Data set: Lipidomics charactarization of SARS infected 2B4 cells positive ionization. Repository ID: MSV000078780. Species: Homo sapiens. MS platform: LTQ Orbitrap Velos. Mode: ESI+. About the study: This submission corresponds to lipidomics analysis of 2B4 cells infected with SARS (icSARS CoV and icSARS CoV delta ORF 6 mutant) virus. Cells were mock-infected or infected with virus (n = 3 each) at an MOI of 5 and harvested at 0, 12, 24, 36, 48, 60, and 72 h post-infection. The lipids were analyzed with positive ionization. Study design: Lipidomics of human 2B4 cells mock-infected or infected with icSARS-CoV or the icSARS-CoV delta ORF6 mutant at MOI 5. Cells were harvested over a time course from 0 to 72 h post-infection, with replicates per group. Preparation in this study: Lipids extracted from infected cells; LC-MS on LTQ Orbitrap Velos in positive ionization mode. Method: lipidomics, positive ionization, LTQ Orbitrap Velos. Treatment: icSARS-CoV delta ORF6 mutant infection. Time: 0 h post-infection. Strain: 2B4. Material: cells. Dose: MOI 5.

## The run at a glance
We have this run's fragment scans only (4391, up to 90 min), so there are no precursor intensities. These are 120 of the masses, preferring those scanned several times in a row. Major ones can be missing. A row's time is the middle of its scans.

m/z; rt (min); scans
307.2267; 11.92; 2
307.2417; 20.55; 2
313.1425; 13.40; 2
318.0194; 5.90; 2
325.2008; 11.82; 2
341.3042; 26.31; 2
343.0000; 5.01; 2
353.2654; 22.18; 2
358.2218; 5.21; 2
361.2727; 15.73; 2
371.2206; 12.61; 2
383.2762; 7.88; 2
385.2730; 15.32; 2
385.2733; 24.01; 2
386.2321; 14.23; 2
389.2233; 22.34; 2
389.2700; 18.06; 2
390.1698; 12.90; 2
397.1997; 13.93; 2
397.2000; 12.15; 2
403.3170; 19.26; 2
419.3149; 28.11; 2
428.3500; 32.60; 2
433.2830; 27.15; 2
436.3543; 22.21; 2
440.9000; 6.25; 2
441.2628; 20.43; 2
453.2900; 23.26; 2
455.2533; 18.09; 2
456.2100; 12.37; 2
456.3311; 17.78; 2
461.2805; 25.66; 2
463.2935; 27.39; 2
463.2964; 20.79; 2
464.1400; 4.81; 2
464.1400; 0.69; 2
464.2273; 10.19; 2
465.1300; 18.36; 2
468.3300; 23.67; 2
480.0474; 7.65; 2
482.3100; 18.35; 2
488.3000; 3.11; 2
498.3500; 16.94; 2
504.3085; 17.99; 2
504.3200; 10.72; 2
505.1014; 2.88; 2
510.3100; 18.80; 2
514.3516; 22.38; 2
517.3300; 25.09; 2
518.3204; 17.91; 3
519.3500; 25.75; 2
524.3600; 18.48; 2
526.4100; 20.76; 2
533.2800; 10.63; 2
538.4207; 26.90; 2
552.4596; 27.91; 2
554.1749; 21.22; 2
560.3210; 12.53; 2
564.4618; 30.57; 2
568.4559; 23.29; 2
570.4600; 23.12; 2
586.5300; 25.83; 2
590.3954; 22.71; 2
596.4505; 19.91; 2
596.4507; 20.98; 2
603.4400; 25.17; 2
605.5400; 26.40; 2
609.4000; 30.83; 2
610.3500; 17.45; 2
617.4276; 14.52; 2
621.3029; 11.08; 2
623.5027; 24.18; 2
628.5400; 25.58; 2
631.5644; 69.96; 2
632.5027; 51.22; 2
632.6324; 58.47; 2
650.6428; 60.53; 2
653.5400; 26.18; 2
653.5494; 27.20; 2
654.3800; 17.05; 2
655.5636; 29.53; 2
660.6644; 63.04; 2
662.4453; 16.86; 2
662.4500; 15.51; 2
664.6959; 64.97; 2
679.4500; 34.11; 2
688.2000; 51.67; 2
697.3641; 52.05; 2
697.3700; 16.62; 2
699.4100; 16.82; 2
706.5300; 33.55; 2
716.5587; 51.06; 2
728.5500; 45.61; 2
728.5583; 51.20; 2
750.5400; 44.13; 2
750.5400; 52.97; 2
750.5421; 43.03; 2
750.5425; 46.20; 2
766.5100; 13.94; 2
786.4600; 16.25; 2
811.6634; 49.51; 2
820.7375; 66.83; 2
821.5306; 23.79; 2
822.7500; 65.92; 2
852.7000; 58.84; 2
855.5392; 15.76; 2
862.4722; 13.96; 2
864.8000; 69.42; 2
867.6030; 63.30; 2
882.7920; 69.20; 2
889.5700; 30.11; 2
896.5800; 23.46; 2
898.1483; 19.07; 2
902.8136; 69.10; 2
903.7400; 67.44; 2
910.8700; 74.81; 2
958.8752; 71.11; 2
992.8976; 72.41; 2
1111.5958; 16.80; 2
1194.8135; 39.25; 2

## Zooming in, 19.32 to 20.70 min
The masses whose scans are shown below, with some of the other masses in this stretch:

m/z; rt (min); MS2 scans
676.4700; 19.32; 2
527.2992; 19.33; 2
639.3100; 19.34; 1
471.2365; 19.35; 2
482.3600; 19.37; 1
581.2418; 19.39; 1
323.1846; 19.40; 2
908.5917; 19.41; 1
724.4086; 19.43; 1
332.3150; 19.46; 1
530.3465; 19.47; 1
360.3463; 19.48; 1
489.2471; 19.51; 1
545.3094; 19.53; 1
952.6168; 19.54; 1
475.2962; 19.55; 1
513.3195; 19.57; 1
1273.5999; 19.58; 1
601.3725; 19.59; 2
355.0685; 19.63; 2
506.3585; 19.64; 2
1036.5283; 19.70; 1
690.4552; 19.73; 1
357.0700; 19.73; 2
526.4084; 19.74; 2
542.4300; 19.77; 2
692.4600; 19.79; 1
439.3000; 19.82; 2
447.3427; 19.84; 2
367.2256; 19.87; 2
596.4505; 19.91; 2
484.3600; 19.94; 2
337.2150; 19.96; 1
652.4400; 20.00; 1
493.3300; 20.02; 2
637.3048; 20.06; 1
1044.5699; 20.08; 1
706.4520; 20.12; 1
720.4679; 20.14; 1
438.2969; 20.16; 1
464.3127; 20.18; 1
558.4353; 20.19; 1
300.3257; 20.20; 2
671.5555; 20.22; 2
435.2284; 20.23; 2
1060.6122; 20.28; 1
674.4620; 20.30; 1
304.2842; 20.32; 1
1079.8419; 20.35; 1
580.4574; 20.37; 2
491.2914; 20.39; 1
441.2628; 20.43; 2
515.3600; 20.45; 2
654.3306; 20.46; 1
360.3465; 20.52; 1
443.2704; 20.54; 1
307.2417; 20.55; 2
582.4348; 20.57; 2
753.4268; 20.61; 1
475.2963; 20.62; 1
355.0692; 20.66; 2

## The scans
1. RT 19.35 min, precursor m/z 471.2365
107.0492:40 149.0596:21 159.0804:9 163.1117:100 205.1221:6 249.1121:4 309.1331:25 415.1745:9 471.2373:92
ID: C27H35O7+; most likely C27H34O7 as [M+H]+. No structure assigned. (p = 0.76).
Chance of each structure for C27H34O7 [M+H]+:
CC(C)(C)c1cc(CCC(=O)OCC2(COC(=O)CCc3ccc(O)cc3)COC2)ccc1O (in silico), p=17%
something else, p=83%
Peak formulas, by exact mass:
471.2373 C27H35O7+ precursor
415.1745 C23H27O7+ (loss of C4H8)
309.1331 C16H21O6+
249.1121 C14H17O4+
205.1221 C13H17O2+
163.1117 C11H15O+
159.0804 C11H11O+
149.0596 C9H9O2+
107.0492 C7H7O+

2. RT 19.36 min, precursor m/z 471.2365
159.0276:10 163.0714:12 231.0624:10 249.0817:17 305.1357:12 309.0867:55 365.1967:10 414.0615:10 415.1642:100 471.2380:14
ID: Composition C27H35O7+; not identified further. This scan alone may not settle the call. Much of the strong signal is not assigned to this ion.

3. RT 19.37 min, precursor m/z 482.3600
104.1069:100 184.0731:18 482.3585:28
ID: C24H52NO6P, seen as [M+H]+: LPC O-16:0. Ambiguous: PC O-16:0 fits too. Compound class: ether lysophosphatidylcholine.
Peak formulas, by exact mass:
482.3585 C24H53NO6P+ precursor
184.0731 C5H15NO4P+
104.1069 C5H14NO+

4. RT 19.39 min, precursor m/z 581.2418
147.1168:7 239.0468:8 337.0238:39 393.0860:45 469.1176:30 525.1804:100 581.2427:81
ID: Losses from the precursor: C4H8 to 525.1804. By mass alone: 147.1168 C11H15+.

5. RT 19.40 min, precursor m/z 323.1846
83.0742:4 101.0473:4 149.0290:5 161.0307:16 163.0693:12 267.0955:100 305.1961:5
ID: Tentative composition C18H27O5+. This scan alone may not settle the call. Much of the strong signal is not assigned to this ion.

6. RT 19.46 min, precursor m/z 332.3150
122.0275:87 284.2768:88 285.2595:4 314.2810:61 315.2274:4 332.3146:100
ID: Tentative composition C19H42NO3+. This scan alone may not settle the call. Much of the strong signal is not assigned to this ion.

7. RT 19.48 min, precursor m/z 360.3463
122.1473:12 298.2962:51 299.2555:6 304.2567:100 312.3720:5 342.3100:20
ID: Tentative composition C21H46NO3+. This scan alone may not settle the call. Much of the strong signal is not assigned to this ion.

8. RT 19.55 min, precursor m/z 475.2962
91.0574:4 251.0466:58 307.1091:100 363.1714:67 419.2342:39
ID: C28H44O4P+; most likely C28H43O4P as [M+H]+. No structure assigned. (p = 0.99). Likely class: Organic phosphoric acids and derivatives.
Chance of each structure for C28H43O4P [M+H]+:
bis(2,4-ditert-butylphenyl) hydrogen phosphate, CC(C)(C)c1ccc(OP(=O)(O)Oc2ccc(C(C)(C)C)cc2C(C)(C)C)c(C(C)(C)C)c1, p=35%
something else, p=65%
Peak formulas, by exact mass:
419.2342 C24H36O4P+ (loss of C4H8)
363.1714 C20H28O4P+
307.1091 C16H20O4P+
251.0466 C12H12O4P+

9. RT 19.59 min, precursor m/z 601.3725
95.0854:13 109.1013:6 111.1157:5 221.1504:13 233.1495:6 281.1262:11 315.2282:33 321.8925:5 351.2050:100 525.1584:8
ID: By mass alone: 109.1013 C8H13+, 95.0854 C7H11+.

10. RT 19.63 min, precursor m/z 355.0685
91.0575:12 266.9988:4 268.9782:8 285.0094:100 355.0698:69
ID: Likely siloxane background ion. (p = 0.95)

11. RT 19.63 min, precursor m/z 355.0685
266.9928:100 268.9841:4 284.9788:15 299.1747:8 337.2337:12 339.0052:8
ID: Likely siloxane background ion. This scan alone may not settle the call. (p = 0.93)

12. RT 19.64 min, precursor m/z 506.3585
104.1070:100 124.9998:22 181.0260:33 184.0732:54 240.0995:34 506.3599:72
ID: C26H53NO6P+; most likely C26H52NO6P as [M+H]+. No structure assigned. (p = 0.98). Likely class: Glycerophospholipids.
Peak formulas, by exact mass:
506.3599 C26H53NO6P+ precursor
240.0995 C8H19NO5P+
184.0732 C5H15NO4P+
181.0260 C5H10O5P+
124.9998 C2H6O4P+
104.1070 C5H14NO+

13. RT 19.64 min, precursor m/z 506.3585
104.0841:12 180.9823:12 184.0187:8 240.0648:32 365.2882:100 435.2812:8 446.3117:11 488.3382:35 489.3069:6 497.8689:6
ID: Composition C26H53NO6P+; not identified further. This scan alone may not settle the call.

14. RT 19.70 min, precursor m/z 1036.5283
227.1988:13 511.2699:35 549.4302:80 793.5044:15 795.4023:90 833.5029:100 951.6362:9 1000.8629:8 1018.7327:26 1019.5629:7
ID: Tentative composition C49H82NO22+. (p = 0.54).
Peak formulas, by exact mass:
833.5029 C46H73O13+
795.4023 C37H63O18+
511.2699 C30H39O7+

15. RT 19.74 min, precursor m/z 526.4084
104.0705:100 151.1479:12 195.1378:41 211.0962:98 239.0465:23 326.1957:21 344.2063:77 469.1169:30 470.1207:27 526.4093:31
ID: Tentative formulas, best first: C30H56NO6+ 0.29. By mass alone: 151.1479 C11H19+, 104.0705 C4H10NO2+.

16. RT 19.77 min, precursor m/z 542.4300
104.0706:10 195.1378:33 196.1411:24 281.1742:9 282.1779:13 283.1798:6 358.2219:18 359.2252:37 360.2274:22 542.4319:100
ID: By mass alone: 104.0706 C4H10NO2+.

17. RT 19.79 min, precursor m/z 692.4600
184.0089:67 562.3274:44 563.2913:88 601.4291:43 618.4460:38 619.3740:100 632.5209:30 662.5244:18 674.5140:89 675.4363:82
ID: Tentative composition C41H62N3O6+. This scan alone may not settle the call.

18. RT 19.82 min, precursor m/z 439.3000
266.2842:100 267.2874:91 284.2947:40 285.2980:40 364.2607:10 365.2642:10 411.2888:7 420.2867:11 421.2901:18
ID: Probably LPE O-16:1, C21H44NO6P, as [M+H]+. The selected precursor is its M+1 isotope peak. (p = 0.87)

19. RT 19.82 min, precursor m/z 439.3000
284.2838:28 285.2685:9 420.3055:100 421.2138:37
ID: Tentative composition C21H45NO6P+. The selected precursor is its M+1 isotope peak.

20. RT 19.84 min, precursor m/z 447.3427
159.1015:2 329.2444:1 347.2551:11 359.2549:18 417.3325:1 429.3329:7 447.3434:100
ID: Tentative composition C26H48NaO4+. This scan alone may not settle the call. (p = 0.76).
Chance of each structure for C26H48O4 [M+Na]+:
DINCH, CC(C)CCCCCCOC(=O)C1CCCCC1C(=O)OCCCCCCC(C)C, p=10%
something else, p=90%
Peak formulas, by exact mass:
447.3434 C26H48NaO4+ precursor
429.3329 C26H46NaO3+ (loss of H2O)
417.3325 C25H46NaO3+ (loss of CH2O)
359.2549 C21H36NaO3+ (loss of C5H12O)
347.2551 C20H36NaO3+
329.2444 C20H34NaO2+
159.1015 C8H15O3+

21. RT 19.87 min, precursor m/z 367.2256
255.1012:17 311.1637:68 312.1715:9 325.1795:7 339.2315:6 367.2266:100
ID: Tentative composition C24H31O3+. This ion alone may not settle the call. (p = 0.67).
Peak formulas, by exact mass:
367.2266 C24H31O3+ precursor
339.2315 C23H31O2+ (loss of CO)
325.1795 C21H25O3+ (loss of C3H6)
312.1715 C20H24O3+•
311.1637 C20H23O3+ (loss of C4H8)
255.1012 C16H15O3+

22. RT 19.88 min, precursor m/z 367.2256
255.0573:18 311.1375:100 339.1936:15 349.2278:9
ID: Tentative composition C24H31O3+. This ion alone may not settle the call. Much of the strong signal is not assigned to this ion.

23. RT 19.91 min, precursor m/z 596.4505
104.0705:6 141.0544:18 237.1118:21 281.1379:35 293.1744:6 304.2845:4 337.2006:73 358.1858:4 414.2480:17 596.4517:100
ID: Tentative formulas, best first: C34H62NO7+ 0.86. Assuming C34H62NO7+: fragments: 414.2480 C21H36NO7+, 358.1858 C17H28NO7+, 337.2006 C19H29O5+, 304.2845 C17H38NO3+, 293.1744 C17H25O4+, 281.1379 C15H21O5+, 237.1118 C13H17O4+, 141.0544 C7H9O3+.

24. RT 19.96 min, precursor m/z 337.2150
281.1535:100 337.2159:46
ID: The ion is best explained as C23H29O2+.
Peak formulas, by exact mass:
337.2159 C23H29O2+ precursor
281.1535 C19H21O2+ (loss of C4H8)

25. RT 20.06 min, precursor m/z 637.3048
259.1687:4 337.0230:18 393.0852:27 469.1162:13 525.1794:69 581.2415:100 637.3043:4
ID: Tentatively CC(C)(C)c1ccc(OP2(=O)OCC3(CO2)COP(=O)(Oc2ccc(C(C)(C)C)cc2C(C)(C)C)OC3)c(C(C)(C)C)c1 (C33H50O8P2, [M+H]+). This scan alone may not settle the call. (p = 0.60).
Chance of each structure for C33H50O8P2 [M+H]+:
CC(C)(C)c1ccc(OP2(=O)OCC3(CO2)COP(=O)(Oc2ccc(C(C)(C)C)cc2C(C)(C)C)OC3)c(C(C)(C)C)c1, p=60%
something else, p=40%
Peak formulas, by exact mass:
637.3043 C33H51O8P2+ precursor
581.2415 C29H43O8P2+ (loss of C4H8)
525.1794 C25H35O8P2+
469.1162 C21H27O8P2+
393.0852 C15H23O8P2+
337.0230 C11H15O8P2+
259.1687 C17H23O2+

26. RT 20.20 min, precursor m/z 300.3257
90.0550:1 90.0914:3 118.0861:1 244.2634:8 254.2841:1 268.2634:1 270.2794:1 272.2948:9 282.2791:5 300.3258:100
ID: Composition C19H42NO+; not identified further. (p = 0.97).
Peak formulas, by exact mass:
300.3258 C19H42NO+ precursor
272.2948 C17H38NO+ (loss of C2H4)
270.2794 C17H36NO+ (loss of C2H6)
254.2841 C17H36N+ (loss of C2H6O)
244.2634 C15H34NO+ (loss of C4H8)
90.0914 C4H12NO+

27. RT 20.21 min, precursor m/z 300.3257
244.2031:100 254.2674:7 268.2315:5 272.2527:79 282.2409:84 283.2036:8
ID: Composition C19H42NO+; not identified further. This scan alone may not settle the call. Much of the strong signal is not assigned to this ion.

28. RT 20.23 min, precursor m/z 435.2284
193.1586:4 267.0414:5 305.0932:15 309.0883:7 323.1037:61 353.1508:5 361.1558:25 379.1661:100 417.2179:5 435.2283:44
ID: Tentative formulas, best first: C24H36O5P+ 0.46. Losses from the precursor: C4H8 to 379.1661.

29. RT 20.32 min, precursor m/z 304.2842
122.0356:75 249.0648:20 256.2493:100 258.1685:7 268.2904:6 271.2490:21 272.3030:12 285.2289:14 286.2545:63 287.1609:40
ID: Composition C17H38NO3+; not identified further. This scan alone may not settle the call. Much of the strong signal is not assigned to this ion.

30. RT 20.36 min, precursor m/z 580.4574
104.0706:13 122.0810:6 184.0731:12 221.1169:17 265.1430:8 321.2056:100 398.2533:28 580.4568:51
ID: Tentative formulas, best first: C34H62NO6+ 0.51. Assuming C34H62NO6+: assigned ions: 398.2533 C21H36NO6+, 321.2056 C19H29O4+, 265.1430 C15H21O4+, 221.1169 C13H17O3+.

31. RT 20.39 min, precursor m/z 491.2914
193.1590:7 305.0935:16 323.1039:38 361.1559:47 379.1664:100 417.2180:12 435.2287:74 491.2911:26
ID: C28H44O5P+; most likely C28H43O5P as [M+H]+. No structure assigned. (p = 0.85).
Peak formulas, by exact mass:
491.2911 C28H44O5P+ precursor
435.2287 C24H36O5P+ (loss of C4H8)
417.2180 C24H34O4P+ (loss of C4H10O)
379.1664 C20H28O5P+
361.1559 C20H26O4P+
323.1039 C16H20O5P+
305.0935 C16H18O4P+
193.1590 C13H21O+

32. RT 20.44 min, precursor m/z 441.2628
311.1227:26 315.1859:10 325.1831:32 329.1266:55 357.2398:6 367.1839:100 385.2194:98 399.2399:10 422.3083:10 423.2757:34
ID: Composition C27H37O5+; not identified further. This scan alone may not settle the call. Much of the strong signal is not assigned to this ion.

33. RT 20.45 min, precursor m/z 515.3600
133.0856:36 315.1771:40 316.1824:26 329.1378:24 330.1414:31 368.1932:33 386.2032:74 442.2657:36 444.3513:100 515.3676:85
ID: Not annotated.

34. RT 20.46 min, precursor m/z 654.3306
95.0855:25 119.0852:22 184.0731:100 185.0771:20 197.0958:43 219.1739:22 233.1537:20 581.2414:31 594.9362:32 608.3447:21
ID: By mass alone: 119.0852 C9H11+, 95.0855 C7H11+.

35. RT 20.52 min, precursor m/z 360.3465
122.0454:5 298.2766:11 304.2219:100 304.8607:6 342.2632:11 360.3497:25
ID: Tentative composition C21H46NO3+. Much of the strong signal is not assigned to this ion.

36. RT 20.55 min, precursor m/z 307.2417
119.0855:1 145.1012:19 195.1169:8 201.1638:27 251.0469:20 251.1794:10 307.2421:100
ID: Losses from the precursor: C4H8 to 251.1794. By mass alone: 145.1012 C11H13+.

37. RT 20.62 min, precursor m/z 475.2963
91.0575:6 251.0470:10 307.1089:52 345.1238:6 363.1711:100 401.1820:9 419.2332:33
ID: C28H44O4P+; most likely C28H43O4P as [M+H]+. No structure assigned. (p = 0.98). Likely class: Organic phosphoric acids and derivatives.
Chance of each structure for C28H43O4P [M+H]+:
bis(2,4-ditert-butylphenyl) hydrogen phosphate, CC(C)(C)c1ccc(OP(=O)(O)Oc2ccc(C(C)(C)C)cc2C(C)(C)C)c(C(C)(C)C)c1, p=35%
something else, p=65%
Peak formulas, by exact mass:
419.2332 C24H36O4P+ (loss of C4H8)
363.1711 C20H28O4P+
307.1089 C16H20O4P+
251.0470 C12H12O4P+

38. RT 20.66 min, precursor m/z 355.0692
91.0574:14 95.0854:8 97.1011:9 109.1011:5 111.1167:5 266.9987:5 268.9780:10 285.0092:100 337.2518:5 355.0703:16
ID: Likely siloxane background ion. (p = 0.95)

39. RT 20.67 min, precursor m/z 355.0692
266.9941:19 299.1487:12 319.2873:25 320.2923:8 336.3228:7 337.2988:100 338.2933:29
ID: Likely siloxane background ion. This scan alone may not settle the call. (p = 0.93)

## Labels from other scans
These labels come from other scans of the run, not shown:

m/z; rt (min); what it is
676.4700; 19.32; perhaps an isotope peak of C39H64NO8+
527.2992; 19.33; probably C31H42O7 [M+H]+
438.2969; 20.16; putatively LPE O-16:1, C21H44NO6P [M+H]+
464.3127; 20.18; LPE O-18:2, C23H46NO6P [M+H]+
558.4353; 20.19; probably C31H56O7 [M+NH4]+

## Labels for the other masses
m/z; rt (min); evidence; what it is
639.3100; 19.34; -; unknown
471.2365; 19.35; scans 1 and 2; probably C27H34O7 [M+H]+
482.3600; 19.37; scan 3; putatively LPC O-16:0 or an isomer, C24H52NO6P [M+H]+
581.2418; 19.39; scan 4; unknown
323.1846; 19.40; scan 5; tentatively C18H27O5+ (the spectrum may be mixed)
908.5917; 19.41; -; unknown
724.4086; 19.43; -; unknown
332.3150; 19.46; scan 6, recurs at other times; tentatively C19H42NO3+ (the spectrum may be mixed) (perhaps background, or a peak's tail)
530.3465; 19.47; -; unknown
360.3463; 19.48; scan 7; tentatively C21H46NO3+ (the spectrum may be mixed)
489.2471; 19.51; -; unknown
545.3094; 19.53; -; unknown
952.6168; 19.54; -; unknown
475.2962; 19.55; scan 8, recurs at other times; probably C28H43O4P [M+H]+ (perhaps background, or a peak's tail)
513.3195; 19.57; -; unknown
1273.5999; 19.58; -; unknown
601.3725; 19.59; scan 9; unknown
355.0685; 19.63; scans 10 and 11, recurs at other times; probably a siloxane background ion (perhaps background, or a peak's tail)
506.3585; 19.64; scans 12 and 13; probably C26H52NO6P [M+H]+
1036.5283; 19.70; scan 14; tentatively C49H82NO22+
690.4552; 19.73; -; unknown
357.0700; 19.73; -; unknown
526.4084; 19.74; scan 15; unknown
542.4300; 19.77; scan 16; unknown
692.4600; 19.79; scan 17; tentatively C41H62N3O6+
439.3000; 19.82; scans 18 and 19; perhaps an isotope peak of C21H45NO6P+
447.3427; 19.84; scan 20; tentatively C26H48NaO4+
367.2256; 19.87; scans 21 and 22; tentatively C24H31O3+
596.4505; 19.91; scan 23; unknown
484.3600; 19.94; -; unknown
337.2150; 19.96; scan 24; C23H29O2+
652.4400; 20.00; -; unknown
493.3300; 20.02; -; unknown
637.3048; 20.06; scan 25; tentatively CC(C)(C)c1ccc(OP2(=O)OCC3(CO2)COP(=O)(Oc2ccc(C(C)(C)C)cc2C(C)(C)C)OC3)c(C(C)(C)C)c1, C33H50O8P2 [M+H]+, usually a lab contaminant
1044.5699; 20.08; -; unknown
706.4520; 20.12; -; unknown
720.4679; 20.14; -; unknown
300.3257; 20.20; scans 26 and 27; C19H42NO+
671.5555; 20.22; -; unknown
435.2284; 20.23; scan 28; unknown
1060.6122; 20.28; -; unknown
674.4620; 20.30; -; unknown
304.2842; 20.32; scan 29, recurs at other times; probably C17H38NO3+ (the spectrum may be mixed) (perhaps background, or a peak's tail)
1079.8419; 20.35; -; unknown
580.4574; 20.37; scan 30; unknown
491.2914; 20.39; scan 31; probably C28H43O5P [M+H]+
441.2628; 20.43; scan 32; probably C27H37O5+ (the spectrum may be mixed)
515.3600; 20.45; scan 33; unknown
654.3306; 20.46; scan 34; unknown
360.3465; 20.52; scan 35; tentatively C21H46NO3+ (the spectrum may be mixed)
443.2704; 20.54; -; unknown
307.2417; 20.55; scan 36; unknown
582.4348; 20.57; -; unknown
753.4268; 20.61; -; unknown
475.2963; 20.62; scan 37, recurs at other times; probably C28H43O4P [M+H]+ (perhaps background, or a peak's tail)
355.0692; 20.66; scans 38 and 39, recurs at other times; probably a siloxane background ion (perhaps background, or a peak's tail)